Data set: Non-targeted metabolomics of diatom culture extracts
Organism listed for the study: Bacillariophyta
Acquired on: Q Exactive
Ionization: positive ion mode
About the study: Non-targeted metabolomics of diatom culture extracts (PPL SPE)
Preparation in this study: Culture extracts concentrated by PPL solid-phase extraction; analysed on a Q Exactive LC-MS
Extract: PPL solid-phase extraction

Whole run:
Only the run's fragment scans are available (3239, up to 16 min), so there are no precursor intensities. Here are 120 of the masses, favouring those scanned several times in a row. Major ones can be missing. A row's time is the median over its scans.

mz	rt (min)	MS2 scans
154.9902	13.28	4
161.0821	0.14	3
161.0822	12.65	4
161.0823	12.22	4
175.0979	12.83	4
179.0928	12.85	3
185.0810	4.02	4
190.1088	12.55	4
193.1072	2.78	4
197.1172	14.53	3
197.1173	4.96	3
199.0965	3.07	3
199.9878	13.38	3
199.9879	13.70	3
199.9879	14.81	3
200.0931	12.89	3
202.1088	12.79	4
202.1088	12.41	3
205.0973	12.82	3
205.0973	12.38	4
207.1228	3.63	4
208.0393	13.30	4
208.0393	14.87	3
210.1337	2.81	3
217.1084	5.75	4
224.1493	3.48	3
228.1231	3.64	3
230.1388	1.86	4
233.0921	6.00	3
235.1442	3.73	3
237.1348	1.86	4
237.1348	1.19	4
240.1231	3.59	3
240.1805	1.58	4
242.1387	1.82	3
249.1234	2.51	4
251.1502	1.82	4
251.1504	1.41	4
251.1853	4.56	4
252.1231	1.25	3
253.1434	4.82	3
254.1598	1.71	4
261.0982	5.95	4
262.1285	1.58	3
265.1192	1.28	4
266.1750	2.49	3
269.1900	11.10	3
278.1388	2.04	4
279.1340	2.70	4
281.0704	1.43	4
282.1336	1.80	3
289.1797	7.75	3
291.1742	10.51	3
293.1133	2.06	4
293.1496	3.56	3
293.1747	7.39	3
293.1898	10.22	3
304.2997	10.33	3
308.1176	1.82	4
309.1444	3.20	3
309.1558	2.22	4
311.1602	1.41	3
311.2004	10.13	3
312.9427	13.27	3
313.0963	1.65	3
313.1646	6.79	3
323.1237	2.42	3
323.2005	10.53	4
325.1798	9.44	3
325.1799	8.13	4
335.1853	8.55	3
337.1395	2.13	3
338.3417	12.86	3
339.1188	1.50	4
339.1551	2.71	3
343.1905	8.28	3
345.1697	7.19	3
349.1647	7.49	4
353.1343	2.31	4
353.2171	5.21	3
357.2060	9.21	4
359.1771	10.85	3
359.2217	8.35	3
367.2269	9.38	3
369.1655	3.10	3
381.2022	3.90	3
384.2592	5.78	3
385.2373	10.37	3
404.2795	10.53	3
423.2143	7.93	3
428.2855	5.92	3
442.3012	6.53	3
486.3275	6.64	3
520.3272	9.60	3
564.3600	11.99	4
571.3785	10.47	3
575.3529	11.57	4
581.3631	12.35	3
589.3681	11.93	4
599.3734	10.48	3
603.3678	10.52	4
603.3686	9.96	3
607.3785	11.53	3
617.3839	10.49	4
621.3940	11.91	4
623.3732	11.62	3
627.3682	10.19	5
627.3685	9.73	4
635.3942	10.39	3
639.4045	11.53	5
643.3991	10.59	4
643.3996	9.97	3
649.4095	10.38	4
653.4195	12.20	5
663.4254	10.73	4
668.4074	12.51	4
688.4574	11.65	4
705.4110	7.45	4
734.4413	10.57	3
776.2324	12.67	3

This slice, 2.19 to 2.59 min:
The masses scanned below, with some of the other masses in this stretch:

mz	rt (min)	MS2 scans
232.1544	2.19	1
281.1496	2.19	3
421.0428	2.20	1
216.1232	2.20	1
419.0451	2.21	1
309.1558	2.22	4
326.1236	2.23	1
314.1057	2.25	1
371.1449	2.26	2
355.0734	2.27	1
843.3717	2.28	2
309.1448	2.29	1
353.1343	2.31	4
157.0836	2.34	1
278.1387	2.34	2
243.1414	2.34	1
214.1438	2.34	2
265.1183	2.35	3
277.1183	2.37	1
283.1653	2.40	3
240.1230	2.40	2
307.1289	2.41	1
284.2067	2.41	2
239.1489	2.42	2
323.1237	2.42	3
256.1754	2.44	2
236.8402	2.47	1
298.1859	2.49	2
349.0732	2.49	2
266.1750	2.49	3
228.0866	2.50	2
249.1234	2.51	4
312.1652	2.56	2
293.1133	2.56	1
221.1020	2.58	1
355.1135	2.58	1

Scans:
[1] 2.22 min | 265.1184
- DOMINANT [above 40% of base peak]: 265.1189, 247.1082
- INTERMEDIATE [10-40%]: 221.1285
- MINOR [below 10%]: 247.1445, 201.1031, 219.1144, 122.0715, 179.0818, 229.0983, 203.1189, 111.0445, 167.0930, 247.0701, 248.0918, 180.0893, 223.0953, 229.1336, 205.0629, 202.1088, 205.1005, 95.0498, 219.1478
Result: Fragment formulas: 247.1082 C13H15N2O3+, 221.1285 C12H17N2O2+, 201.1031 C12H13N2O+. The ion is C13H17N2O4+. Confidence 0.99.

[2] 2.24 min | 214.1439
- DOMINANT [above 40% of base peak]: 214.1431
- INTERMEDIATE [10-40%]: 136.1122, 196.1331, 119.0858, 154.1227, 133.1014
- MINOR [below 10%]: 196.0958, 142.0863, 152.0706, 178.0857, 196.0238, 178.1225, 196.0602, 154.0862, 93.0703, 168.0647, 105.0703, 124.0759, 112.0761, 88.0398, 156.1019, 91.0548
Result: Assigned product ions: 196.1331 C11H18NO2+, 136.1122 C9H14N+, 119.0858 C9H11+. The ion is C11H20NO3+. Confidence 1.00.

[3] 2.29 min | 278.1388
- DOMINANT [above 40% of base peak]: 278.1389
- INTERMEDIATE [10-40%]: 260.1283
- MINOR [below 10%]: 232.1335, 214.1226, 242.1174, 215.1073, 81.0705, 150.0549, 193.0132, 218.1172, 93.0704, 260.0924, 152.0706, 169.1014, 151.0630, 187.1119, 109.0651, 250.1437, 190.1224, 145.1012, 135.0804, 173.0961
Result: Assigned product ions: 260.1283 C15H18NO3+, 232.1335 C14H18NO2+, 214.1226 C14H16NO+. C15H20NO4+; most likely C15H19NO4 as [M+H]+. No structure assigned. Confidence 0.83.
Ranked candidates for C15H19NO4 [M+H]+: Pinthunamide, CC(=CC(=O)CC12C(=O)OC3(C)CCC1CC32)C(N)=O 29%; Hirsutuminoid C, CC1(C(=O)O)CC2CC3C(=O)C(N)=C(C=O)C3(C)C2C1 8%; none of these 63%

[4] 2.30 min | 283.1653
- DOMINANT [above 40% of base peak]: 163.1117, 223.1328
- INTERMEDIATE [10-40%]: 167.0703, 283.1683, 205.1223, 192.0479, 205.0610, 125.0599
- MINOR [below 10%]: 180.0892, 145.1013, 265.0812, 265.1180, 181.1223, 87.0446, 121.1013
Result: Formula only (level 4): C14H22N2O4, [M+H]+.

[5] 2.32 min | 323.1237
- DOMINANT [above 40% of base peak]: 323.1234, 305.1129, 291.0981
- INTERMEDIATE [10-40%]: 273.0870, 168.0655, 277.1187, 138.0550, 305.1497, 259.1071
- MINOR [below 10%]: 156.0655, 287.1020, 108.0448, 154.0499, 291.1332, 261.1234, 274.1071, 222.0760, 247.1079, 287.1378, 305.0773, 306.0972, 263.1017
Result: Fragment formulas: 305.1129 C15H17N2O5+, 291.0981 C14H15N2O5+, 273.0870 C14H13N2O4+. The ion is C15H19N2O6+. Confidence 0.99.

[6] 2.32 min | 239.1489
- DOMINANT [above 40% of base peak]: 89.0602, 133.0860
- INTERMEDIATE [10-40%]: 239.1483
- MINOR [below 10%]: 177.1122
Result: Assigned ions: 177.1122 C8H17O4+, 89.0602 C4H9O2+. The ion is C10H23O6+. Confidence 1.00. Likely class: Organooxygen compounds. May be an in-source fragment.

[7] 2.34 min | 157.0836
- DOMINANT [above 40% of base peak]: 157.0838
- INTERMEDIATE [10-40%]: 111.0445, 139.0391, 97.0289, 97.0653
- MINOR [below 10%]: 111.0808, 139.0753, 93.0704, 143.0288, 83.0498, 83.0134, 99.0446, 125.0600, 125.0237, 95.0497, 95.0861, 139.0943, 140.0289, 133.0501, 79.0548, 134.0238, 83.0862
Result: Small ions: 111.0445 C6H7O2+.

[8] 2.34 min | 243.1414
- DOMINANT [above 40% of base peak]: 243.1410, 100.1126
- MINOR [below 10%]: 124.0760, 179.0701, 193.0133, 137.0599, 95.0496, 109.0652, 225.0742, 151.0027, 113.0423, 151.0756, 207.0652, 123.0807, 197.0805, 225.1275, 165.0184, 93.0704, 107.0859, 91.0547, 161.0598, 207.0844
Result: Small ions: 109.0652 C7H9O+, 107.0859 C8H11+, 95.0496 C6H7O+.

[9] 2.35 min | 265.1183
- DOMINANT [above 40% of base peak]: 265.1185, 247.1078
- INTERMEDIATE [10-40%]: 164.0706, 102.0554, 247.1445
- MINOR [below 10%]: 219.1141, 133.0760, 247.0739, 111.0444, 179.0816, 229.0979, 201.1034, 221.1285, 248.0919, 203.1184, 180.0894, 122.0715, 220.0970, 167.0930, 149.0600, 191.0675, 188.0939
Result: Fragments: 247.1078 C13H15N2O3+, 164.0706 C9H10NO2+, 102.0554 C4H8NO2+. C13H17N2O4+; most likely C13H16N2O4 as [M+H]+. No structure assigned. Confidence 0.82.
Ranked candidates for C13H16N2O4 [M+H]+: COc1ccc(C2=NNC(=O)CC2CO)cc1OC 15%; none of these 85%

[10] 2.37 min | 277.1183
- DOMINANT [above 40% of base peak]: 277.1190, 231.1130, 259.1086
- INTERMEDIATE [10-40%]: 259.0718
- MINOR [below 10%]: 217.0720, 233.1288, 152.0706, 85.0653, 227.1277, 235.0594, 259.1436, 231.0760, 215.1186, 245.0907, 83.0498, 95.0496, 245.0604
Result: Peaks explained: 259.1086 C14H15N2O3+, 233.1288 C13H17N2O2+, 231.1130 C13H15N2O2+. The ion is C14H17N2O4+. Confidence 1.00.

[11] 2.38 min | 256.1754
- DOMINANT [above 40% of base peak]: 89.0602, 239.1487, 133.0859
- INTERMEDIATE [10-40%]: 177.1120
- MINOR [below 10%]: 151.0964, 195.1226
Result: Peaks explained: 239.1487 C10H23O6+, 89.0602 C4H9O2+. [M+NH4]+ of C10H22O6: pentaethylene glycol, OCCOCCOCCOCCOCCO. Confidence 0.91. Likely class: Organooxygen compounds.
Ranked candidates for C10H22O6 [M+NH4]+: pentaethylene glycol, OCCOCCOCCOCCOCCO 91%; none of these 9%

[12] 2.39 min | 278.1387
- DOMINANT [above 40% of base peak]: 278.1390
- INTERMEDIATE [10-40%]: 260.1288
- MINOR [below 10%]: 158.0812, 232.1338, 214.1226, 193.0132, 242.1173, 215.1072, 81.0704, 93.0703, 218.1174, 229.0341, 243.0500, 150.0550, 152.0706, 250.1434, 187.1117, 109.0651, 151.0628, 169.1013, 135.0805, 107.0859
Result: Fragment formulas: 260.1288 C15H18NO3+, 158.0812 C7H12NO3+. C15H20NO4+; most likely C15H19NO4 as [M+H]+. No structure assigned. Confidence 0.83.
Ranked candidates for C15H19NO4 [M+H]+: Pinthunamide, CC(=CC(=O)CC12C(=O)OC3(C)CCC1CC32)C(N)=O 6%; Hirsutuminoid C, CC1(C(=O)O)CC2CC3C(=O)C(N)=C(C=O)C3(C)C2C1 6%; none of these 88%

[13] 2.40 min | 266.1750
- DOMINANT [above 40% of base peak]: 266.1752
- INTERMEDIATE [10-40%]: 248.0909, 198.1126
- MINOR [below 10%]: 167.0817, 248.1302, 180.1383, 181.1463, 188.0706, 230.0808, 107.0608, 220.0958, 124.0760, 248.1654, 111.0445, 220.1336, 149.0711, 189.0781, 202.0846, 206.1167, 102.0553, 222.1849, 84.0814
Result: Neutral losses: C5H8 to 198.1126. The ion is C15H24NO3+. This scan alone may not settle the call.

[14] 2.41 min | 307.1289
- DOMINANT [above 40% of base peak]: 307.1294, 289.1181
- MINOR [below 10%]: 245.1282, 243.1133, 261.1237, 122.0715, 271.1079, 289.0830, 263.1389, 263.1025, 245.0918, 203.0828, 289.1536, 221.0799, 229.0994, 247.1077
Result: Fragments: 289.1181 C15H17N2O4+, 245.1282 C14H17N2O2+, 243.1133 C14H15N2O2+. The ion is C15H19N2O5+. Confidence 1.00.

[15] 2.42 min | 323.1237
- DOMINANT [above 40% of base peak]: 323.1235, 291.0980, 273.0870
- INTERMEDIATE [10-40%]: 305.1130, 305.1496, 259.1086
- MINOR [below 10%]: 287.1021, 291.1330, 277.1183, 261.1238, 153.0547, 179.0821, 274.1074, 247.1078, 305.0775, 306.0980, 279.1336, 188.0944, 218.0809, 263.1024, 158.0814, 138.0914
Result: Peaks explained: 305.1130 C15H17N2O5+, 291.0980 C14H15N2O5+, 287.1021 C15H15N2O4+, 277.1183 C14H17N2O4+, 273.0870 C14H13N2O4+, 259.1086 C14H15N2O3+. The ion is C15H19N2O6+. Confidence 0.99.

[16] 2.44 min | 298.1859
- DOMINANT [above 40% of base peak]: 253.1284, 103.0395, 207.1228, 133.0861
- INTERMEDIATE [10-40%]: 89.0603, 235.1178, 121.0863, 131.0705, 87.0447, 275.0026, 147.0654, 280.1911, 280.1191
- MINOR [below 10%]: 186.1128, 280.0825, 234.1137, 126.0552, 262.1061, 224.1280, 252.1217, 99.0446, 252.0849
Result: Neutral losses: C2H7N to 253.1284, C3H9NO2 to 207.1228. Fragment formulas: 253.1284 C10H21O7+, 207.1228 C9H19O5+, 103.0395 C4H7O3+. C12H28NO7+; most likely C12H24O7 as [M+NH4]+. No structure assigned. Confidence 0.80.
Ranked candidates for C12H24O7 [M+NH4]+: CCOC(=O)COCCOCCOCCOCCO 26%; none of these 74%

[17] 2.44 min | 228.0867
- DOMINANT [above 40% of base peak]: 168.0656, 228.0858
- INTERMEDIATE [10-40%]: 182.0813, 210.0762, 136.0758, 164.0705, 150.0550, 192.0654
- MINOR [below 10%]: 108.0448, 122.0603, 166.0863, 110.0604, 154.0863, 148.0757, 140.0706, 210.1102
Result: Fragment formulas: 182.0813 C9H12NO3+, 168.0656 C8H10NO3+. The ion is C10H14NO5+. Confidence 1.00.

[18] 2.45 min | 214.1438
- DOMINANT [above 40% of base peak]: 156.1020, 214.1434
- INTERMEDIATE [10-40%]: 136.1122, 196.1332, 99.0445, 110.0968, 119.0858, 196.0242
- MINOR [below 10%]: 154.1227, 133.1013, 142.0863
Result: Neutral losses: H2O to 196.1332. Ion formula probably C11H20NO3+. This spectrum alone may not be enough to confirm it. Confidence 0.84.

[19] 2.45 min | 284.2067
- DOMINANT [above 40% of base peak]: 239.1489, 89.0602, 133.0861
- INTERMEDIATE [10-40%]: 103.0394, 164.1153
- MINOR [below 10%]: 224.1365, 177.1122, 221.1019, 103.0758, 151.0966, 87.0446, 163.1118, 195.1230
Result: Neutral losses: C2H7N to 239.1489. Assigned ions: 239.1489 C10H23O6+, 151.0966 C6H15O4+, 103.0758 C5H11O2+, 103.0394 C4H7O3+, 89.0602 C4H9O2+, 87.0446 C4H7O2+. Tentatively 3,6,9,12,15-Pentaoxaheptadecan-1-ol, CCOCCOCCOCCOCCOCCO (C12H26O6, [M+NH4]+). Confidence 0.52.
Ranked candidates for C12H26O6 [M+NH4]+: 3,6,9,12,15-Pentaoxaheptadecan-1-ol, CCOCCOCCOCCOCCOCCO 52%; none of these 48%

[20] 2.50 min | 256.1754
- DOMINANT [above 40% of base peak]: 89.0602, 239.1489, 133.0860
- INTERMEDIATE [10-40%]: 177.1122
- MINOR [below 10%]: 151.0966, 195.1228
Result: Assigned ions: 239.1489 C10H23O6+, 89.0602 C4H9O2+. [M+NH4]+ of C10H22O6: pentaethylene glycol, OCCOCCOCCOCCOCCO. Confidence 0.91. Likely class: Organooxygen compounds.
Ranked candidates for C10H22O6 [M+NH4]+: pentaethylene glycol, OCCOCCOCCOCCOCCO 91%; none of these 9%

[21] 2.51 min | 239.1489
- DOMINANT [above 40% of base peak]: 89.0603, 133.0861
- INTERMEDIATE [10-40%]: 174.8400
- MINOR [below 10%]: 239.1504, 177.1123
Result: Elutes with scan 11, and the two masses fit one molecule, C10H22O6, as [M+NH4]+ there and [M+H]+ here. That would make the ion C10H23O6+.

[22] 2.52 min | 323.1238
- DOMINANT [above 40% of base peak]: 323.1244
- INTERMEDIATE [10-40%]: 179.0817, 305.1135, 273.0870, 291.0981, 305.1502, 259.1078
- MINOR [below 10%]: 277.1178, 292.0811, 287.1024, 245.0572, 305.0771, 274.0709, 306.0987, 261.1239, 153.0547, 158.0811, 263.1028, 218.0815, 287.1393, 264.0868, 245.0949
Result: The ion is C15H19N2O6+. Confidence 0.99.

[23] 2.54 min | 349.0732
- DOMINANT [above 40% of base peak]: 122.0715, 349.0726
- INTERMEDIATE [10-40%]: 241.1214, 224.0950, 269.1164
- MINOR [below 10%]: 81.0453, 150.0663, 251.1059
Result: Neutral losses: SO3 to 269.1164. Small ions: 122.0715 C6H8N3+.

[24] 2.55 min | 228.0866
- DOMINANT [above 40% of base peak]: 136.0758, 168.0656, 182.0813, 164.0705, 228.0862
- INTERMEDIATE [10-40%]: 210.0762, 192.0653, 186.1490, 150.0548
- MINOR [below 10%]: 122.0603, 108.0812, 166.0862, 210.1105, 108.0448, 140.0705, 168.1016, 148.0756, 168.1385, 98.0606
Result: Fragment formulas: 168.0656 C8H10NO3+, 136.0758 C8H10NO+. C10H14NO5+; most likely C10H13NO5 as [M+H]+. No structure assigned. Confidence 0.96.

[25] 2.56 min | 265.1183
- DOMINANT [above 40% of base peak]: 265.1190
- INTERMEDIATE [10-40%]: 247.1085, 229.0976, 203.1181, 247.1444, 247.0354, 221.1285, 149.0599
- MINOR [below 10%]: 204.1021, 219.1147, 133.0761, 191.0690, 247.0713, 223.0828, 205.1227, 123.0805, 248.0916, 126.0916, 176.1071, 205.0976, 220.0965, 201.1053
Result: Fragment formulas: 247.1085 C13H15N2O3+, 229.0976 C13H13N2O2+, 203.1181 C12H15N2O+. Ion formula probably C13H17N2O4+. Confidence 0.75.

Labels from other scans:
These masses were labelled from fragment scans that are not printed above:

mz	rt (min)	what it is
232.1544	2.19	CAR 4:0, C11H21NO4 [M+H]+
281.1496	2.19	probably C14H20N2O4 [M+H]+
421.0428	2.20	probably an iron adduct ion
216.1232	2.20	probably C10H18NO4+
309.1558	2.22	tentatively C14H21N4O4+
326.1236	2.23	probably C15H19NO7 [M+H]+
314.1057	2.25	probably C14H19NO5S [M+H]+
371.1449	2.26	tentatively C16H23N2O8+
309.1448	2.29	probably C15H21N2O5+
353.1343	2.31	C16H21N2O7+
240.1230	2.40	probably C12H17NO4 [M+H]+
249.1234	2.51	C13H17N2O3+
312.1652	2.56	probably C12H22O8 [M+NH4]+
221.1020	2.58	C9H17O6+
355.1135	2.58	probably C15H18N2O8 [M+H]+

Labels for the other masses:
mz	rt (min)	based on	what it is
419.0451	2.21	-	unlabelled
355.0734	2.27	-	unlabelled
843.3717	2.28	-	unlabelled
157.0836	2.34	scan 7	unlabelled
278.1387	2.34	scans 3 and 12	probably C15H19NO4 [M+H]+
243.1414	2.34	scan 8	unlabelled
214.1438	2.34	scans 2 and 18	C11H20NO3+
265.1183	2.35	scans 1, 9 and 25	probably C13H16N2O4 [M+H]+
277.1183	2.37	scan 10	C14H17N2O4+
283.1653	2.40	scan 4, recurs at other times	probably C14H22N2O4 [M+H]+ (perhaps background, or a peak's tail)
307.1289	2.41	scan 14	C15H19N2O5+
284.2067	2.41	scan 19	tentatively 3,6,9,12,15-Pentaoxaheptadecan-1-ol, C12H26O6 [M+NH4]+, usually a lab contaminant
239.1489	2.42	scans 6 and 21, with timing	probably [M+H]+ of the molecule that gives 256.1754 (pentaethylene glycol), usually a lab contaminant
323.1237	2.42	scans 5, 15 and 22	C15H19N2O6+
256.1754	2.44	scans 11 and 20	pentaethylene glycol, C10H22O6 [M+NH4]+, usually a lab contaminant
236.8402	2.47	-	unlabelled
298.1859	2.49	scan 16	probably C12H24O7 [M+NH4]+
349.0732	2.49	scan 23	unlabelled
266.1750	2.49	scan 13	probably C15H24NO3+
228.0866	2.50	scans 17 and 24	probably C10H13NO5 [M+H]+
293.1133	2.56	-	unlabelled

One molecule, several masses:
- At 2.44 min, 2 masses probably come from one molecule, pentaethylene glycol (C10H22O6), usually a lab contaminant: 256.1754 [M+NH4]+ and 239.1489 [M+H]+.